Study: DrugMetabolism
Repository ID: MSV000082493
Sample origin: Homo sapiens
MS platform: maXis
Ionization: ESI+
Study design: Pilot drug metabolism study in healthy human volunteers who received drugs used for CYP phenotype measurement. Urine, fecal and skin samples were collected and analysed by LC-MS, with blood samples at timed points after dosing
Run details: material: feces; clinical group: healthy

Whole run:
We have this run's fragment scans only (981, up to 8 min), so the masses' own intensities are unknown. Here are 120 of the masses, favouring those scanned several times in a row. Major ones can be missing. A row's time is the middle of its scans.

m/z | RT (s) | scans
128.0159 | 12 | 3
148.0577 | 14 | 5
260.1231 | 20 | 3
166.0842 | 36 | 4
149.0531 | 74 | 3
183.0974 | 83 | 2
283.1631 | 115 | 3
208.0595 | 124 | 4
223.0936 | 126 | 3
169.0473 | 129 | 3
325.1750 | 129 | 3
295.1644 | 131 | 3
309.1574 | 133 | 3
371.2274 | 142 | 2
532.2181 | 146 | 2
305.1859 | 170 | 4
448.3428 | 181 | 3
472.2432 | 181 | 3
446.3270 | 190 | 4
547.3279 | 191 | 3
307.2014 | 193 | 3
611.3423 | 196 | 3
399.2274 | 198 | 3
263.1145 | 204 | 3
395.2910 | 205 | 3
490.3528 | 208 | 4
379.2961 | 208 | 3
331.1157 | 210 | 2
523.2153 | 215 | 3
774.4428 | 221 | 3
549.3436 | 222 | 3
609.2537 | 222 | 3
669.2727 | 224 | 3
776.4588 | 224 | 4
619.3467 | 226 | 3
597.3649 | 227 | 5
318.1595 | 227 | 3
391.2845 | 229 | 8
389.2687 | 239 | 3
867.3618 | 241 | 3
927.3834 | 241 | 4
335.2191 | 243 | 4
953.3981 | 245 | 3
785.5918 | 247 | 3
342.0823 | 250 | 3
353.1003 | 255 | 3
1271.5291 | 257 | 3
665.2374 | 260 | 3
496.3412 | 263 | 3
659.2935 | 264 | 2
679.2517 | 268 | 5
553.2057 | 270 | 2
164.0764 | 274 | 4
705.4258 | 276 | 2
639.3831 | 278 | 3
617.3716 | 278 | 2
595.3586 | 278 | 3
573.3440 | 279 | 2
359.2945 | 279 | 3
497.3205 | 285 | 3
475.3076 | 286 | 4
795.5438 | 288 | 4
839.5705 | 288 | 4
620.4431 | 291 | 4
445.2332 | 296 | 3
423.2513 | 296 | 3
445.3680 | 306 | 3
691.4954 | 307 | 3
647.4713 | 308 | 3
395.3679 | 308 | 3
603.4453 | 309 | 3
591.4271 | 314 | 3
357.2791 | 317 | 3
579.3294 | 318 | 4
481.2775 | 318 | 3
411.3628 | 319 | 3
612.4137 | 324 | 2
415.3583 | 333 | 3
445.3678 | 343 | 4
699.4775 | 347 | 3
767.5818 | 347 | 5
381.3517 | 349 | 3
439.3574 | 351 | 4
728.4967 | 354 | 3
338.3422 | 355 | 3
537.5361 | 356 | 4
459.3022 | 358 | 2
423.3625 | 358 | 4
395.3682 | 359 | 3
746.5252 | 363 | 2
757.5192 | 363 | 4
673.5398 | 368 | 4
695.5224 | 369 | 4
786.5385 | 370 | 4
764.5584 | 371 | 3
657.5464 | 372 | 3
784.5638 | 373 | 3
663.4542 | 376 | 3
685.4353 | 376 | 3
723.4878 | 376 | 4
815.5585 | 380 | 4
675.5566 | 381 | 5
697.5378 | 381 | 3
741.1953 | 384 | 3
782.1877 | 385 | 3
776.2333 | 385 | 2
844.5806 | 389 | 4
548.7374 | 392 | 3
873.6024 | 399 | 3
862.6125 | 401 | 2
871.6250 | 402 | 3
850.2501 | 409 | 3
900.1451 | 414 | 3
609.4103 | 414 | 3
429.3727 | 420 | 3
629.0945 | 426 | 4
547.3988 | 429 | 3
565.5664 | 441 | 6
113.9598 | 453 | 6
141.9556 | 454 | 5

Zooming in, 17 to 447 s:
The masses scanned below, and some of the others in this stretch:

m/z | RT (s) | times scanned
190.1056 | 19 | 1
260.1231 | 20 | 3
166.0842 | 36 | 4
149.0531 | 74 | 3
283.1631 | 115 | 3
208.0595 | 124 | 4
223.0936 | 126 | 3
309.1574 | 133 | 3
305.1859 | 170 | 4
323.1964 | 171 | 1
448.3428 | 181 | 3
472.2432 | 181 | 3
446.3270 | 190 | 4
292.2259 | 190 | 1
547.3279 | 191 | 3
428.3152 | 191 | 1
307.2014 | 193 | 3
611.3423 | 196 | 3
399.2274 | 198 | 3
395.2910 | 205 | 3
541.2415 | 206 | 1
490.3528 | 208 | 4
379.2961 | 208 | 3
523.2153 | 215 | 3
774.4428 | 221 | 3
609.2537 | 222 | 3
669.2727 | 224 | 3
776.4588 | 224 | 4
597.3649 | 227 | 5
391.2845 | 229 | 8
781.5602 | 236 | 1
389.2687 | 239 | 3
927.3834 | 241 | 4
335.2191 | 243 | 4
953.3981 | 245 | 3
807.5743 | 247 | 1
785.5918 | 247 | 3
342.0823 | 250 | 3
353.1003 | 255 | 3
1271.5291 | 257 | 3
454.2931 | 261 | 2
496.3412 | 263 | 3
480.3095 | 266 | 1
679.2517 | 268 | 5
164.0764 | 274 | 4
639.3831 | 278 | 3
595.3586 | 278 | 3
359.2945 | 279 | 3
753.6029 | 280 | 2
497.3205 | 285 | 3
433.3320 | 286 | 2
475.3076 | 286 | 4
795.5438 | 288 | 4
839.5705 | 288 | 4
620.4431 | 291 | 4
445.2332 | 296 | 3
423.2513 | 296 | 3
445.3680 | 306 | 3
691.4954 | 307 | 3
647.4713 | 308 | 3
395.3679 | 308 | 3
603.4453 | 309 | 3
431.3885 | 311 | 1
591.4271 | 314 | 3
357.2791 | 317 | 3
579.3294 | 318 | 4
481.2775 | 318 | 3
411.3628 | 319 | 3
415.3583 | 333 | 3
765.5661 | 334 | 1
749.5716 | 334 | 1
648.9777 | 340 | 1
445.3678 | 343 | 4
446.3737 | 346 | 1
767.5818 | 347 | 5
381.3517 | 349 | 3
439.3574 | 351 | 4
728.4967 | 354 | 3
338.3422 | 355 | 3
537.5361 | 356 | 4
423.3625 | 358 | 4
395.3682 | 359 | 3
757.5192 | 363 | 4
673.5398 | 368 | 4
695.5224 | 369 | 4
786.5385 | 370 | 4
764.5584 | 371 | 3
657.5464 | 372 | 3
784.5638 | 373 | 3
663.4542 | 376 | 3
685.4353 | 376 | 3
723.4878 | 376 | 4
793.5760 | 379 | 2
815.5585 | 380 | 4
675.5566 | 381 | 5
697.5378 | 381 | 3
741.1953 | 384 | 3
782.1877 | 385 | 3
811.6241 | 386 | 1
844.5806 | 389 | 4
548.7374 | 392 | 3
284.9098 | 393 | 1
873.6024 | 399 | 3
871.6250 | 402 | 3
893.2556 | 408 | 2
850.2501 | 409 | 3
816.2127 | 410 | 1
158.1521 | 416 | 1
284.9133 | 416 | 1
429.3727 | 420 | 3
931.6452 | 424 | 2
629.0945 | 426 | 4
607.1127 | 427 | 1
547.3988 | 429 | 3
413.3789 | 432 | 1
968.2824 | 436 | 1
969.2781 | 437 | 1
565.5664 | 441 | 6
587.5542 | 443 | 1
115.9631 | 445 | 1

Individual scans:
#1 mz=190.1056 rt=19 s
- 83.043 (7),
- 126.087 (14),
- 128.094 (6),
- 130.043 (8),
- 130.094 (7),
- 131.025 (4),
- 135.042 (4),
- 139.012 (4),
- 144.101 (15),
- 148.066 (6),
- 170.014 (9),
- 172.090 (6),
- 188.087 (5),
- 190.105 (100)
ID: Tentative composition C8H16NO4+. This scan alone may not settle the call.

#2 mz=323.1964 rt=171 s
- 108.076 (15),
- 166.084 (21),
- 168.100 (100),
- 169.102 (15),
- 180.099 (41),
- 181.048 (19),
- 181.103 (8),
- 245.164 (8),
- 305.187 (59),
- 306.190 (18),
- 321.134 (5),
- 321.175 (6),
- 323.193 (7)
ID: Composition C17H27N2O4+; not identified further. This ion alone may not settle the call.
Annotated peaks: 166.084 = C9H12NO2+; 168.100 = C9H14NO2+; 181.048 = C9H9O4+; 245.164 = C15H21N2O+ loss of C2H6O3; 305.187 = C17H25N2O3+ loss of H2O; 323.193 = C17H27N2O4+ (precursor)

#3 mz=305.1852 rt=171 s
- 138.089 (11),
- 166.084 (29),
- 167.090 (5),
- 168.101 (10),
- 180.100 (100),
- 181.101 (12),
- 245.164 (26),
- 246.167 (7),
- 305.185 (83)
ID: Composition C17H25N2O3+; not identified further.
Annotated peaks: 166.084 = C9H12NO2+; 168.101 = C9H14NO2+; 180.100 = C10H14NO2+; 245.164 = C15H21N2O+ loss of C2H4O2; 305.185 = C17H25N2O3+ (precursor)

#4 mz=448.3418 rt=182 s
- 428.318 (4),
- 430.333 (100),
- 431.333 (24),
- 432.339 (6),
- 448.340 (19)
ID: Composition C27H46NO4+; not identified further. Likely class: Steroids and steroid derivatives.
Annotated peaks: 430.333 = C27H44NO3+ loss of H2O; 448.340 = C27H46NO4+ (precursor)

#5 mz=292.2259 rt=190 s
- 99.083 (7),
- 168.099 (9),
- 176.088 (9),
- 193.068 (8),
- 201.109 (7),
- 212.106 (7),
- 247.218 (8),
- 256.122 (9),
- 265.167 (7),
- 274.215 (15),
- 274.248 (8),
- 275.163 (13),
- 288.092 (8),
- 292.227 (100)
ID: Tentative composition C18H30NO2+. This scan alone may not settle the call.

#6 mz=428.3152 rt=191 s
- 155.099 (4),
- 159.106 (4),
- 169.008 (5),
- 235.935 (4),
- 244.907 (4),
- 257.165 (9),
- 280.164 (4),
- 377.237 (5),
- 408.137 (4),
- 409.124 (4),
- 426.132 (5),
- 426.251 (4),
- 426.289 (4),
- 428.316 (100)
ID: Composition C27H42NO3+; not identified further. This ion alone may not settle the call.

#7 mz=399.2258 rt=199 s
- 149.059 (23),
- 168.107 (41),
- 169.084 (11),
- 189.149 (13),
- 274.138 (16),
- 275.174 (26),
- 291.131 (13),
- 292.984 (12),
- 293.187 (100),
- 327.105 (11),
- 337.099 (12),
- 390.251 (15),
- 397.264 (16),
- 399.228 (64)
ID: Ion C23H31N2O4+, likely [M+H]+ of C23H30N2O4; structure open. This scan alone may not settle the call.
Annotated peaks: 149.059 = C9H9O2+; 169.084 = C9H13O3+; 189.149 = C10H21O3+; 275.174 = C16H23N2O2+; 291.131 = C15H19N2O4+; 399.228 = C23H31N2O4+ (precursor)

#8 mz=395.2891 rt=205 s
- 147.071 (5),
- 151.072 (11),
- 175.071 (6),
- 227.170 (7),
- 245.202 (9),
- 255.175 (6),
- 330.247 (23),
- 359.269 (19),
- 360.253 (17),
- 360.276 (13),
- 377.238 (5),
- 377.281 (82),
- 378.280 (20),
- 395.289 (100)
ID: Composition C22H39N2O4+; not identified further.
Annotated peaks: 151.072 = C4H11N2O4+; 175.071 = C6H11N2O4+; 245.202 = C16H25N2+; 359.269 = C22H35N2O2+ loss of 2 H2O; 360.253 = C22H34NO3+ loss of H2O + NH3; 377.281 = C22H37N2O3+ loss of H2O; 395.289 = C22H39N2O4+ (precursor)

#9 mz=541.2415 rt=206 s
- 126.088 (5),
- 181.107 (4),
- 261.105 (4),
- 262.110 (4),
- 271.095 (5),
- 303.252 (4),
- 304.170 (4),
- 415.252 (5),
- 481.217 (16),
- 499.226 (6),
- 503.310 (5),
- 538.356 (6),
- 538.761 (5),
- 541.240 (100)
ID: Tentative composition C28H38NaO9+. This scan alone may not settle the call.

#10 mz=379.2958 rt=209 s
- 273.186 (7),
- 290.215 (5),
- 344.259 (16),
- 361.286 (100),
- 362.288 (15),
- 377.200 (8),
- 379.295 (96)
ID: Ion C22H39N2O3+, likely [M+H]+ of C22H38N2O3; structure open.
Annotated peaks: 344.259 = C22H34NO2+ loss of H2O + NH3; 361.286 = C22H37N2O2+ loss of H2O; 379.295 = C22H39N2O3+ (precursor)

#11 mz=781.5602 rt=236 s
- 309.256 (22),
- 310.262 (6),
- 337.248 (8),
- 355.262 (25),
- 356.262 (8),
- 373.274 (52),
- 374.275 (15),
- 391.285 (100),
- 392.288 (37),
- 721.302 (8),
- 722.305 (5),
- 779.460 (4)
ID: Composition C48H77O8+; not identified further. Likely class: Steroids and steroid derivatives.
Annotated peaks: 309.256 = C23H33+; 337.248 = C24H33O+; 355.262 = C24H35O2+; 373.274 = C24H37O3+; 391.285 = C24H39O4+

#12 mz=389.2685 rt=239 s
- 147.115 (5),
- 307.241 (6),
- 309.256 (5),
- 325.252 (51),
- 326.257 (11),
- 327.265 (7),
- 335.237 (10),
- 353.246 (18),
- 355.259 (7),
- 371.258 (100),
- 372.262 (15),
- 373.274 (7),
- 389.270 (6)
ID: Composition C24H37O4+; not identified further. Likely class: Steroids and steroid derivatives.
Annotated peaks: 147.115 = C11H15+; 307.241 = C23H31+; 309.256 = C23H33+ loss of CH4O4; 325.252 = C23H33O+ loss of CH2O2 + H2O; 327.265 = C23H35O+ loss of CH2O3; 335.237 = C24H31O+ loss of 3 H2O; 353.246 = C24H33O2+ loss of 2 H2O; 371.258 = C24H35O3+ loss of H2O; 389.270 = C24H37O4+ (precursor)

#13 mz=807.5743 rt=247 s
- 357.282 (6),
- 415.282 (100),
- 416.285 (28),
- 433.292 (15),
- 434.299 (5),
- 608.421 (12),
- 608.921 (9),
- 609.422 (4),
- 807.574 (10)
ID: Composition C48H80NaO8+; not identified further. Likely class: Steroids and steroid derivatives.

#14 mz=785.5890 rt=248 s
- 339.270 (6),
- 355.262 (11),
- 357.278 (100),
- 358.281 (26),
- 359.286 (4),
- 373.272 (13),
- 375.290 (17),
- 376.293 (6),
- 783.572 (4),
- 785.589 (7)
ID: Composition C48H81O8+; not identified further. Likely class: Steroids and steroid derivatives.
Annotated peaks: 339.270 = C24H35O+; 355.262 = C24H35O2+; 357.278 = C24H37O2+; 373.272 = C24H37O3+; 375.290 = C24H39O3+; 785.589 = C48H81O8+ (precursor)

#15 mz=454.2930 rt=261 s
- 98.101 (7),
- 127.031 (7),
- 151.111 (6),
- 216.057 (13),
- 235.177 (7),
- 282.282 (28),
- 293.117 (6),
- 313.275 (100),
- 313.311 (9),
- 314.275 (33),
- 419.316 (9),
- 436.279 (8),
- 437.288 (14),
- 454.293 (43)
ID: lysophosphatidylethanolamine; LPE 16:0; C21H44NO7P; [M+H]+. Branching and the place of the chain on the backbone are not determined.
Annotated peaks: 151.111 = C10H15O+; 313.275 = C19H37O3+; 313.311 = C20H41O2+; 436.279 = C21H43NO6P+ loss of H2O; 454.293 = C21H45NO7P+ (precursor)

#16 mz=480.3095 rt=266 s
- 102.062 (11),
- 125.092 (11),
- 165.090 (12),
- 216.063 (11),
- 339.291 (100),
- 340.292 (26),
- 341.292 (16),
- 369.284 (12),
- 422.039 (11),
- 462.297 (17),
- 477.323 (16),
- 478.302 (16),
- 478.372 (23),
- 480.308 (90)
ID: [M+H]+ of LPE 18:1, C23H46NO7P (rule-based lipid annotation).
Annotated peaks: 165.090 = C10H13O2+; 339.291 = C21H39O3+; 462.297 = C23H45NO6P+ loss of H2O; 480.308 = C23H47NO7P+ (precursor)

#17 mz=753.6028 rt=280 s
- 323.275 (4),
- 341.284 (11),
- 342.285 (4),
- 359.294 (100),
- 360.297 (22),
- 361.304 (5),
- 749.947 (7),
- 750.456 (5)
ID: Composition C48H81O6+; not identified further. Likely class: Steroids and steroid derivatives.
Annotated peaks: 323.275 = C24H35+; 341.284 = C24H37O+; 359.294 = C24H39O2+

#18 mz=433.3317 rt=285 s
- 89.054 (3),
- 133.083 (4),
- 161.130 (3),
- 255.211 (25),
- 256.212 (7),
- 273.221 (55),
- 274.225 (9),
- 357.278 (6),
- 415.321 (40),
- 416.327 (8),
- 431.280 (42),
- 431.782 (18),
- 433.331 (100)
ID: Ion C27H45O4+, likely [M+H]+ of C27H44O4; structure open.
Possible structures for C27H44O4 [M+H]+ (probability): 0.06 Barbourgenin, CC1C2C(CC3C4CCC5CC(O)CCC5(C)C4CCC32C)OC12CCC(CO)CO2; 0.06 CC1COC(C2(O)OC3CC4C5CCC6CC(O)CCC6(C)C5CCC4(C)C3C2C)C1; 0.05 CC1COC2(OC3CC4C5CCC6CC(O)CCC6(C)C5CCC4(C)C3C2C)C(O)C1; 0.03 CC1C2C(CC3C4CCC5CC(O)CCC5(C)C4CCC32C)OC12CCC(C)(O)CO2; 0.80 none of these
Annotated peaks: 255.211 = C19H27+; 273.221 = C19H29O+; 357.278 = C24H37O2+ loss of C3H8O2; 415.321 = C27H43O3+ loss of H2O; 433.331 = C27H45O4+ (precursor)

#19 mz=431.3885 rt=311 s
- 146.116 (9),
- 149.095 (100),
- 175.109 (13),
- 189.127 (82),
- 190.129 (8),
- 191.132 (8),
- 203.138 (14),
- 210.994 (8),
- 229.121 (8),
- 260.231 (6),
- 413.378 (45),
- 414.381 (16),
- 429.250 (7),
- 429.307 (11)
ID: Composition C29H51O2+; not identified further.
Annotated peaks: 149.095 = C10H13O+; 189.127 = C13H17O+; 413.378 = C29H49O+ loss of H2O

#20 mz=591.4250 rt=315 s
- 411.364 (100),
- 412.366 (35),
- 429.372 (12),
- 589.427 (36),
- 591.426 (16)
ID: Ion C35H59O7+, likely [M+H]+ of C35H58O7; structure open.
Possible structures for C35H58O7 [M+H]+ (probability): 0.47 CCC(CCC(C)C1CCC2C3C(=O)C=C4CC(OC5OC(CO)C(O)C(O)C5O)CCC4(C)C3CCC12C)C(C)C; 0.53 none of these
Annotated peaks: 411.364 = C29H47O+; 429.372 = C29H49O2+; 591.426 = C35H59O7+ (precursor)

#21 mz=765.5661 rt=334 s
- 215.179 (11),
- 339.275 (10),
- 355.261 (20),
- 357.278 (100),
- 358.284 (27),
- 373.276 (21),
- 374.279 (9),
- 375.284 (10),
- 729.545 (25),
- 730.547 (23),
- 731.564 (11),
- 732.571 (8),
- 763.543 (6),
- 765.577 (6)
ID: Composition C48H77O7+; not identified further. Likely class: Steroids and steroid derivatives.
Possible structures (probability): 0.24 CC(CCC(=O)O)C1CCC2C3C(O)CC4CC(OC(=O)CCC(C)C5CCC6C7C(O)CC8CC(O)CCC8(C)C7CC(O)C56C)CCC4(C)C3CCC12C as [M+H-H2O]+; 0.13 CC(CCC(=O)OC1CCC2(C)C(CCC3C2CC(O)C2(C)C(C(C)CCC(=O)O)CCC32)C1)C1CCC2C3CCC4CC(O)CCC4(C)C3CC(=O)C12C as [M+H]+; 0.12 CC(CCC(=O)OC1CCC2(C)C(C1)CC(O)C1C2CCC2(C)C(C(C)CCC(=O)O)CCC12)C1CCC2C3C(=O)CC4CC(O)CCC4(C)C3CCC12C as [M+H]+; 0.06 CC(CCC(=O)OC(=O)CCC(C)C1CCC2C3C(O)CC4CC(O)CCC4(C)C3CC(O)C12C)C1CCC2C3C(O)CC4CC(O)CCC4(C)C3CCC12C as [M+H-H2O]+; 0.05 CC(CCC(=O)OC1CCC2(C)C(C1)CC(O)C1C2CC(O)C2(C)C(C(C)CCC(=O)O)CCC12)C1CCC2C3CCC4CC(O)CCC4(C)C3CC(O)C12C as [M+H-H2O]+; 0.40 none of these
Annotated peaks: 215.179 = C16H23+; 355.261 = C24H35O2+; 357.278 = C24H37O2+; 373.276 = C24H37O3+; 375.284 = C24H39O3+; 729.545 = C48H73O5+ loss of 2 H2O

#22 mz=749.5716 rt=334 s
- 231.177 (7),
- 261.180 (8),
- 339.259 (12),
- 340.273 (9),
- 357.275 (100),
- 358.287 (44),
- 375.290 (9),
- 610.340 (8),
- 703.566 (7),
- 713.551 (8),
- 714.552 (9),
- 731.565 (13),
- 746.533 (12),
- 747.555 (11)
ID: Composition C48H77O6+; not identified further.
Annotated peaks: 357.275 = C24H37O2+; 375.290 = C24H39O3+; 703.566 = C47H75O4+ loss of CH2O2; 713.551 = C48H73O4+ loss of 2 H2O; 731.565 = C48H75O5+ loss of H2O

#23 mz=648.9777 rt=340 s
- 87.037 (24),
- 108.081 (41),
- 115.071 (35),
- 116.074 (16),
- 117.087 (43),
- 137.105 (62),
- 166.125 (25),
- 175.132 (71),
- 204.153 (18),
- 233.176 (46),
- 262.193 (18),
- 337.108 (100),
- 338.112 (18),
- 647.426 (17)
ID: Low-mass fragments fit 108.081 C7H10N+. Formula: undetermined. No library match.

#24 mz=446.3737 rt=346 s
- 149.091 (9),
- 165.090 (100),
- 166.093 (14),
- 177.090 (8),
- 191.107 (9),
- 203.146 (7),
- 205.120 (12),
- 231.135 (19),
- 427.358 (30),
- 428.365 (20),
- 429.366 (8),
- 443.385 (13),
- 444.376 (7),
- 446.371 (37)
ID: Neutral losses: H2O to 428.365. Ranked ion formulas (unconfirmed): C27H48N3O2+, score 0.80. The first would be C27H47N3O2 as [M+H]+. Under C27H48N3O2+: peaks explained: 428.365 C27H46N3O+, 191.107 C12H15O2+, 177.090 C11H13O2+, 165.090 C10H13O2+. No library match.

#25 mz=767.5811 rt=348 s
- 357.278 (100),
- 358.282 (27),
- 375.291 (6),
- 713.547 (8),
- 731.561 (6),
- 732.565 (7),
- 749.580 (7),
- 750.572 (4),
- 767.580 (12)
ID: Ion C48H79O7+, likely [M+H]+ of C48H78O7; structure open. Likely class: Steroids and steroid derivatives.
Possible structures for C48H78O7 [M+H]+ (probability): 0.07 CC(CCC(=O)OC1CCC2(C)C(CCC3C2CC(O)C2(C)C(C(C)CCC(=O)O)CCC32)C1)C1CCC2C3CCC4CC(O)CCC4(C)C3CC(O)C12C; 0.07 CC(CCC(=O)OC1CCC2(C)C(C1)CC(O)C1C2CCC2(C)C(C(C)CCC(=O)O)CCC12)C1CCC2C3C(O)CC4CC(O)CCC4(C)C3CCC12C; 0.03 CC(CCC(=O)O)C1CCC2C3C(O)CC4CC(OC(=O)CCC(C)C5CCC6C7CCC8CC(O)CCC8(C)C7CC(O)C56C)CCC4(C)C3CCC12C; 0.83 none of these
Annotated peaks: 357.278 = C24H37O2+; 375.291 = C24H39O3+; 713.547 = C48H73O4+ loss of 3 H2O; 731.561 = C48H75O5+ loss of 2 H2O

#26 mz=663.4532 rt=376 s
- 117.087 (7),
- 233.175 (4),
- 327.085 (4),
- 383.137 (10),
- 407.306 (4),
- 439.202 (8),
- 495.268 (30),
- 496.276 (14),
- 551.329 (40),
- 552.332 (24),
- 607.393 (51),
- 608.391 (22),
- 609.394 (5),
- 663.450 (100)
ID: C42H63O4P, [M+H]+: Tris(2,4-di-tert-butylphenyl)phosphate or an isomer (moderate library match). c1(C(C)(C)C)cc(C(C)(C)C)ccc1OP(=O)(Oc1ccc(C(C)(C)C)cc1C(C)(C)C)Oc1ccc(C(C)(C)C)cc1C(C)(C)C. Compound class: Organic phosphoric acids and derivatives.
Annotated peaks: 383.137 = C22H24O4P+; 439.202 = C26H32O4P+; 495.268 = C30H40O4P+; 551.329 = C34H48O4P+; 607.393 = C38H56O4P+ loss of C4H8; 663.450 = C42H64O4P+ (precursor)

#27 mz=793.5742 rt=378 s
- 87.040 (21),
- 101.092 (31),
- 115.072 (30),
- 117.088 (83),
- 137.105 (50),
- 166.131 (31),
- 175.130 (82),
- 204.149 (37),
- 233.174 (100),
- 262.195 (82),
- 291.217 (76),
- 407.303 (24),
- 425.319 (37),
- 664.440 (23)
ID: Composition C44H83NaO8P+; not identified further. This ion alone may not settle the call.
Annotated peaks: 175.130 = C9H19O3+; 233.174 = C12H25O4+

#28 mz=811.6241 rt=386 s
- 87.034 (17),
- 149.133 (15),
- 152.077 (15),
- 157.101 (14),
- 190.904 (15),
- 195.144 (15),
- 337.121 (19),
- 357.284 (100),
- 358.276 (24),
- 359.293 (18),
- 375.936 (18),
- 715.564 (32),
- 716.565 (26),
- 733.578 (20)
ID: Neutral losses: C6H6 to 733.578. Low-mass fragments fit 149.133 C11H17+. Formula: undetermined. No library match.

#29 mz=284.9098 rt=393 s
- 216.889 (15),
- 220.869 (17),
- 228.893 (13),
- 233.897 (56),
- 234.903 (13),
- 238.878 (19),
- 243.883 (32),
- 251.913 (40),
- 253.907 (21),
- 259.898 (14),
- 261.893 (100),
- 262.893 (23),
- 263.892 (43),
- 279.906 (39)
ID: Reads as inorganic or metal-containing ion. This scan alone may not settle the call.

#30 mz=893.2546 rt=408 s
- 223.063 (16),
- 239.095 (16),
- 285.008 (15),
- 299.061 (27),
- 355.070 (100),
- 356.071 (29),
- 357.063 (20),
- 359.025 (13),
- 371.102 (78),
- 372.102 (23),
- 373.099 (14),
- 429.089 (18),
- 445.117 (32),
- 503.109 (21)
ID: Reads as siloxane background ion. This scan alone may not settle the call.

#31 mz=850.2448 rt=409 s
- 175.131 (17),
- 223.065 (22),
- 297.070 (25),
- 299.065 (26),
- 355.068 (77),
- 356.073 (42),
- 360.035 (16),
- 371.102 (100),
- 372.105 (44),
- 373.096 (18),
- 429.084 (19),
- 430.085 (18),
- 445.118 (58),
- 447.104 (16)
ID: Reads as siloxane background ion. This scan alone may not settle the call.

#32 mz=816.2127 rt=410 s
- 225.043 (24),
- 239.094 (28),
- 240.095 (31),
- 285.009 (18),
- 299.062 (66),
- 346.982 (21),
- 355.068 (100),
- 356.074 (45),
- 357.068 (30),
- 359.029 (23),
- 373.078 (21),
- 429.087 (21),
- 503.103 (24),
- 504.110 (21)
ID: Reads as siloxane background ion. This scan alone may not settle the call.

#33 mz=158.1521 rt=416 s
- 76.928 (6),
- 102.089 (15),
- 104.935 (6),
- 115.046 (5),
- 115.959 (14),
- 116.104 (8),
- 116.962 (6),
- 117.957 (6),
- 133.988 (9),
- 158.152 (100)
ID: Reads as inorganic or metal-containing ion. This scan alone may not settle the call.

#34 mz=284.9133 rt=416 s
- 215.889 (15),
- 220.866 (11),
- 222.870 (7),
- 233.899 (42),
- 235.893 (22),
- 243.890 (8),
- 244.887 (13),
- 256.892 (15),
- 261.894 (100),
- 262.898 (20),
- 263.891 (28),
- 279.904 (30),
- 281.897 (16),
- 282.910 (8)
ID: Reads as inorganic or metal-containing ion.

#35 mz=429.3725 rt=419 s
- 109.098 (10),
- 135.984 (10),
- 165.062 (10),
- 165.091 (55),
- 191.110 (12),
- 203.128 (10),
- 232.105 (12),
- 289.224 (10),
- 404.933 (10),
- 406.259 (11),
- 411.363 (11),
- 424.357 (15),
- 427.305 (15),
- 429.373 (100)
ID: Tentative composition C29H49O2+.

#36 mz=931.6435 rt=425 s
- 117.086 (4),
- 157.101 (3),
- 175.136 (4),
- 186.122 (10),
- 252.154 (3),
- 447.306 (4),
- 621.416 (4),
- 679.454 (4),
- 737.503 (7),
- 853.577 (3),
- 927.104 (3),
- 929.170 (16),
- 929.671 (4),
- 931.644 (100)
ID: Low-mass fragments fit 157.101 C12H13+. Formula: undetermined. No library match.

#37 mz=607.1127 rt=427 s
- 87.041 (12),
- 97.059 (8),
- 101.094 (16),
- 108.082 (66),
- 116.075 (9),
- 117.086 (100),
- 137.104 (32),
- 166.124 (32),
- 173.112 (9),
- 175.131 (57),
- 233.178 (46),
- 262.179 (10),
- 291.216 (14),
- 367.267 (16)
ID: Low-mass fragments fit 166.124 C10H16NO+, 108.082 C7H10N+. Formula: undetermined. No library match.

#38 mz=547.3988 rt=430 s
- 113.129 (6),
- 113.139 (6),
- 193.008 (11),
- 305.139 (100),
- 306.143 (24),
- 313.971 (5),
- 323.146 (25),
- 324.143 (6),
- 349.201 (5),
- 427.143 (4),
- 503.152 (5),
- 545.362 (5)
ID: Ion C33H55O6+, likely [M+H]+ of C33H54O6; structure open. This scan alone may not settle the call.
Annotated peaks: 305.139 = C17H21O5+; 323.146 = C17H23O6+; 349.201 = C20H29O5+

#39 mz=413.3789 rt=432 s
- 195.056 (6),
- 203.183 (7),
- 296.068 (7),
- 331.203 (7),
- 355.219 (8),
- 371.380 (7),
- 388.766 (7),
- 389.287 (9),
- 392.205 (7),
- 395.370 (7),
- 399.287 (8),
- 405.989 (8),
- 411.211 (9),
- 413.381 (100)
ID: Tentative composition C29H49O+. This scan alone may not settle the call.

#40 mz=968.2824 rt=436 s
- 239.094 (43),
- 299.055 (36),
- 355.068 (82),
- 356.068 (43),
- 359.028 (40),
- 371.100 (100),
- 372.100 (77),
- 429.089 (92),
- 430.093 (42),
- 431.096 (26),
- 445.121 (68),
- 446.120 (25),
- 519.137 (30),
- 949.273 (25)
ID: Reads as siloxane background ion. This scan alone may not settle the call.

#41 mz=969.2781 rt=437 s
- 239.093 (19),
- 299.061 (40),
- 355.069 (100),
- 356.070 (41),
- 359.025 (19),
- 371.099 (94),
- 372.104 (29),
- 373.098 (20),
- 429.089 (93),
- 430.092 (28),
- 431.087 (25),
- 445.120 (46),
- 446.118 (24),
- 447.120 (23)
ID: Reads as siloxane background ion.

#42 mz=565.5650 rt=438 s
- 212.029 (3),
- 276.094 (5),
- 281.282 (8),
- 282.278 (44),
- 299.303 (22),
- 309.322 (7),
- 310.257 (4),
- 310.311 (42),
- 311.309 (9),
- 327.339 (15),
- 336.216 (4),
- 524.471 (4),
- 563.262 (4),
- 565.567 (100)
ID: Tentative composition C36H73N2O2+.
Possible structures for C36H72N2O2 [M+H]+ (probability): 0.32 N-[2-(hexadecanoylamino)ethyl]octadecanamide, CCCCCCCCCCCCCCCCCC(=O)NCCNC(=O)CCCCCCCCCCCCCCC; 0.07 N-[4-(hexadecanoylamino)butyl]hexadecanamide, CCCCCCCCCCCCCCCC(=O)NCCCCNC(=O)CCCCCCCCCCCCCCC; 0.61 none of these
Annotated peaks: 281.282 = C19H37O+; 282.278 = C18H36NO+; 299.303 = C18H39N2O+; 310.311 = C20H40NO+; 327.339 = C20H43N2O+; 565.567 = C36H73N2O2+ (precursor)

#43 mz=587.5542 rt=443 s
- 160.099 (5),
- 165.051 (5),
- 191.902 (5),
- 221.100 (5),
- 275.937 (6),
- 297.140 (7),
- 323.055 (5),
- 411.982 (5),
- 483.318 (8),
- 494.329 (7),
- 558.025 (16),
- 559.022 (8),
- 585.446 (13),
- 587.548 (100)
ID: Composition C36H72N2NaO2+; not identified further. This ion alone may not settle the call.

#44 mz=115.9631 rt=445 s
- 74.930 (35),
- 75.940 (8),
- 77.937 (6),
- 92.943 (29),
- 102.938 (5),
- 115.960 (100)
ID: Reads as inorganic or metal-containing ion. This scan alone may not settle the call.

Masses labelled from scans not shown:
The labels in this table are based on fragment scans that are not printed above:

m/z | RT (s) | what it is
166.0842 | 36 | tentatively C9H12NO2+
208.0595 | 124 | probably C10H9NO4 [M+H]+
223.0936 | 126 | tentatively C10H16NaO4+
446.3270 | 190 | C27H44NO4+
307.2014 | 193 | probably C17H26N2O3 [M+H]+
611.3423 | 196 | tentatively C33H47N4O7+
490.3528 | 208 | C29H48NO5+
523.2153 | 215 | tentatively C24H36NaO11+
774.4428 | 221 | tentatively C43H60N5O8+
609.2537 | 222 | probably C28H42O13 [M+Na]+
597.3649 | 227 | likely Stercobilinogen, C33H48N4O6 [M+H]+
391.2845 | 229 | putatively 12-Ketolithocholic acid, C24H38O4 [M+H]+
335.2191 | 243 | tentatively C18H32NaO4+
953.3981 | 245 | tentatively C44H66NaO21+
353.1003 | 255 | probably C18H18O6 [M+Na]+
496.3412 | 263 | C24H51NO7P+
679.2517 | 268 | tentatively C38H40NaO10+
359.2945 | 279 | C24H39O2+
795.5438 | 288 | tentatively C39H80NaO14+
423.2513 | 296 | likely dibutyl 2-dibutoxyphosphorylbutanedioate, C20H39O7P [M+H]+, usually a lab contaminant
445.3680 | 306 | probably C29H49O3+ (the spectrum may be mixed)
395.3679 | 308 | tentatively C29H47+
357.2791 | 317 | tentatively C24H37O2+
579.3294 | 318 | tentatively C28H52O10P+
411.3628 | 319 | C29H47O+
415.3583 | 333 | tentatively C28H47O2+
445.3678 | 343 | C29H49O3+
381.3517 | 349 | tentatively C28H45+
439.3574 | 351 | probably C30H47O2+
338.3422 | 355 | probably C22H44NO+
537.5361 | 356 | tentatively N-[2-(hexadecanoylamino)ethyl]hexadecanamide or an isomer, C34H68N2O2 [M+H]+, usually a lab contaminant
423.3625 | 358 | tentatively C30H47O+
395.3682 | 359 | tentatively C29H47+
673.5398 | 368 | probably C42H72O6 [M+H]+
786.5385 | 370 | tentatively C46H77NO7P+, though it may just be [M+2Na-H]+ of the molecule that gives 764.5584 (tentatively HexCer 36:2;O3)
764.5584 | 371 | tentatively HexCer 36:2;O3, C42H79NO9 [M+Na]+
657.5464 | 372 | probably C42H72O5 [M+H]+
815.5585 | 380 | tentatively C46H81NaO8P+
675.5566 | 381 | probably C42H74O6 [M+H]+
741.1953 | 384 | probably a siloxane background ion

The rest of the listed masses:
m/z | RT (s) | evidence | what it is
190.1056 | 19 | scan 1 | tentatively C8H16NO4+
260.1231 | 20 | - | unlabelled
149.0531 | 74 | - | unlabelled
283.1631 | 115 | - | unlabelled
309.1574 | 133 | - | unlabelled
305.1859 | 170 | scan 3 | C17H25N2O3+
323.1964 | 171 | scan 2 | probably C17H27N2O4+
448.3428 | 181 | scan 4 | C27H46NO4+
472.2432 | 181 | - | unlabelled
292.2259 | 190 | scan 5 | tentatively C18H30NO2+
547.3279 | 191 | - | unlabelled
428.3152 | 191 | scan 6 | probably C27H42NO3+
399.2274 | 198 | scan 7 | probably C23H30N2O4 [M+H]+
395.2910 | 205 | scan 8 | C22H39N2O4+
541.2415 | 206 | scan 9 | tentatively C28H38NaO9+
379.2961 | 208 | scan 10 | probably C22H38N2O3 [M+H]+
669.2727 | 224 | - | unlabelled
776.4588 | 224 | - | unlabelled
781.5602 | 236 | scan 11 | C48H77O8+
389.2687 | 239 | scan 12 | C24H37O4+
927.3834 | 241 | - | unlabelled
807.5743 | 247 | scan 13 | C48H80NaO8+
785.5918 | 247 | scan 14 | C48H81O8+
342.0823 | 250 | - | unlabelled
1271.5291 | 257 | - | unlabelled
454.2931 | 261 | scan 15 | LPE 16:0, C21H44NO7P [M+H]+
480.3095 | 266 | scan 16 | LPE 18:1, C23H46NO7P [M+H]+
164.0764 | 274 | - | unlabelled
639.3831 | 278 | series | probably an ethoxylated polymer, in a series 44.026 Da apart in neutral mass
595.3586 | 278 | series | probably an ethoxylated polymer, in a series 44.026 Da apart in neutral mass
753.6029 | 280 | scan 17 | C48H81O6+
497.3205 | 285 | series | probably an ethoxylated polymer, in a series 44.026 Da apart in neutral mass
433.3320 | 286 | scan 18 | probably C27H44O4 [M+H]+
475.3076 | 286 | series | probably an ethoxylated polymer, in a series 44.026 Da apart in neutral mass
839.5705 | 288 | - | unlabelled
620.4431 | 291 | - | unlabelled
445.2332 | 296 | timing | probably [M+Na]+ of the molecule that gives 423.2513 (likely dibutyl 2-dibutoxyphosphorylbutanedioate), usually a lab contaminant
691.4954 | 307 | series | probably an ethoxylated polymer, in a series 44.026 Da apart in neutral mass
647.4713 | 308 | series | probably an ethoxylated polymer, in a series 44.026 Da apart in neutral mass
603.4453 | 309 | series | probably an ethoxylated polymer, in a series 44.026 Da apart in neutral mass
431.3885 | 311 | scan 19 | C29H51O2+
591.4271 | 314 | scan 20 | probably C35H58O7 [M+H]+
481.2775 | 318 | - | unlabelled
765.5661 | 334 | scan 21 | C48H77O7+
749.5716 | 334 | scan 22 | C48H77O6+
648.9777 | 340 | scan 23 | unlabelled
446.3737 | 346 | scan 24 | unlabelled
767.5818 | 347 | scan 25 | probably C48H78O7 [M+H]+
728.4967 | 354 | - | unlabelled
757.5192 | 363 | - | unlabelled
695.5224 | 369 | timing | probably [M+Na]+ of the molecule that gives 673.5398 (C42H72O6)
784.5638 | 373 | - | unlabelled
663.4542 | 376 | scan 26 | tentatively Tris(2,4-di-tert-butylphenyl)phosphate or an isomer, C42H63O4P [M+H]+, usually a lab contaminant
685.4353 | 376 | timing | probably [M+Na]+ of the molecule that gives 663.4542 (tentatively Tris(2,4-di-tert-butylphenyl)phosphate or an isomer), usually a lab contaminant
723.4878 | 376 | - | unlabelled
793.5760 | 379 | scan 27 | probably C44H83NaO8P+
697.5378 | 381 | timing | probably [M+Na]+ of the molecule that gives 675.5566 (C42H74O6)
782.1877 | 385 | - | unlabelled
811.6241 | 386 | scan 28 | unlabelled
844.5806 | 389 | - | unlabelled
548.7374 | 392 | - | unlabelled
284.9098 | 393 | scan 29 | probably an inorganic or metal-containing ion
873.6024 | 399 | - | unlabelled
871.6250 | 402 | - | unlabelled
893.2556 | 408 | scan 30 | probably a siloxane background ion
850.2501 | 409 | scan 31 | probably a siloxane background ion
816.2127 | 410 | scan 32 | probably a siloxane background ion
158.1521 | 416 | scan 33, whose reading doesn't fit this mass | unlabelled
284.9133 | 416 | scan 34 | probably an inorganic or metal-containing ion
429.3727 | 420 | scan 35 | tentatively C29H49O2+
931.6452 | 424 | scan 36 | unlabelled
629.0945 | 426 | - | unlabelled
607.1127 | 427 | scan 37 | unlabelled
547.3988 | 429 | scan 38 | probably C33H54O6 [M+H]+
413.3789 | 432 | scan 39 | tentatively C29H49O+
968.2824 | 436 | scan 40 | probably a siloxane background ion
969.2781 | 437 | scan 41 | probably a siloxane background ion
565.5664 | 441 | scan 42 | tentatively C36H73N2O2+
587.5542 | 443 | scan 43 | probably C36H72N2NaO2+
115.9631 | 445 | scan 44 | probably an inorganic or metal-containing ion

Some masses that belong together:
- At 296 s, 2 masses probably come from one molecule, likely dibutyl 2-dibutoxyphosphorylbutanedioate (C20H39O7P), usually a lab contaminant: 423.2513 [M+H]+ and 445.2332 [M+Na]+.
- At 368 s, 2 masses probably come from one molecule, C42H72O6: 673.5398 [M+H]+ and 695.5224 [M+Na]+.
- At 376 s, 2 masses probably come from one molecule, tentatively Tris(2,4-di-tert-butylphenyl)phosphate or an isomer (C42H63O4P), usually a lab contaminant: 663.4542 [M+H]+ and 685.4353 [M+Na]+.
- At 381 s, 2 masses probably come from one molecule, C42H74O6: 675.5566 [M+H]+ and 697.5378 [M+Na]+.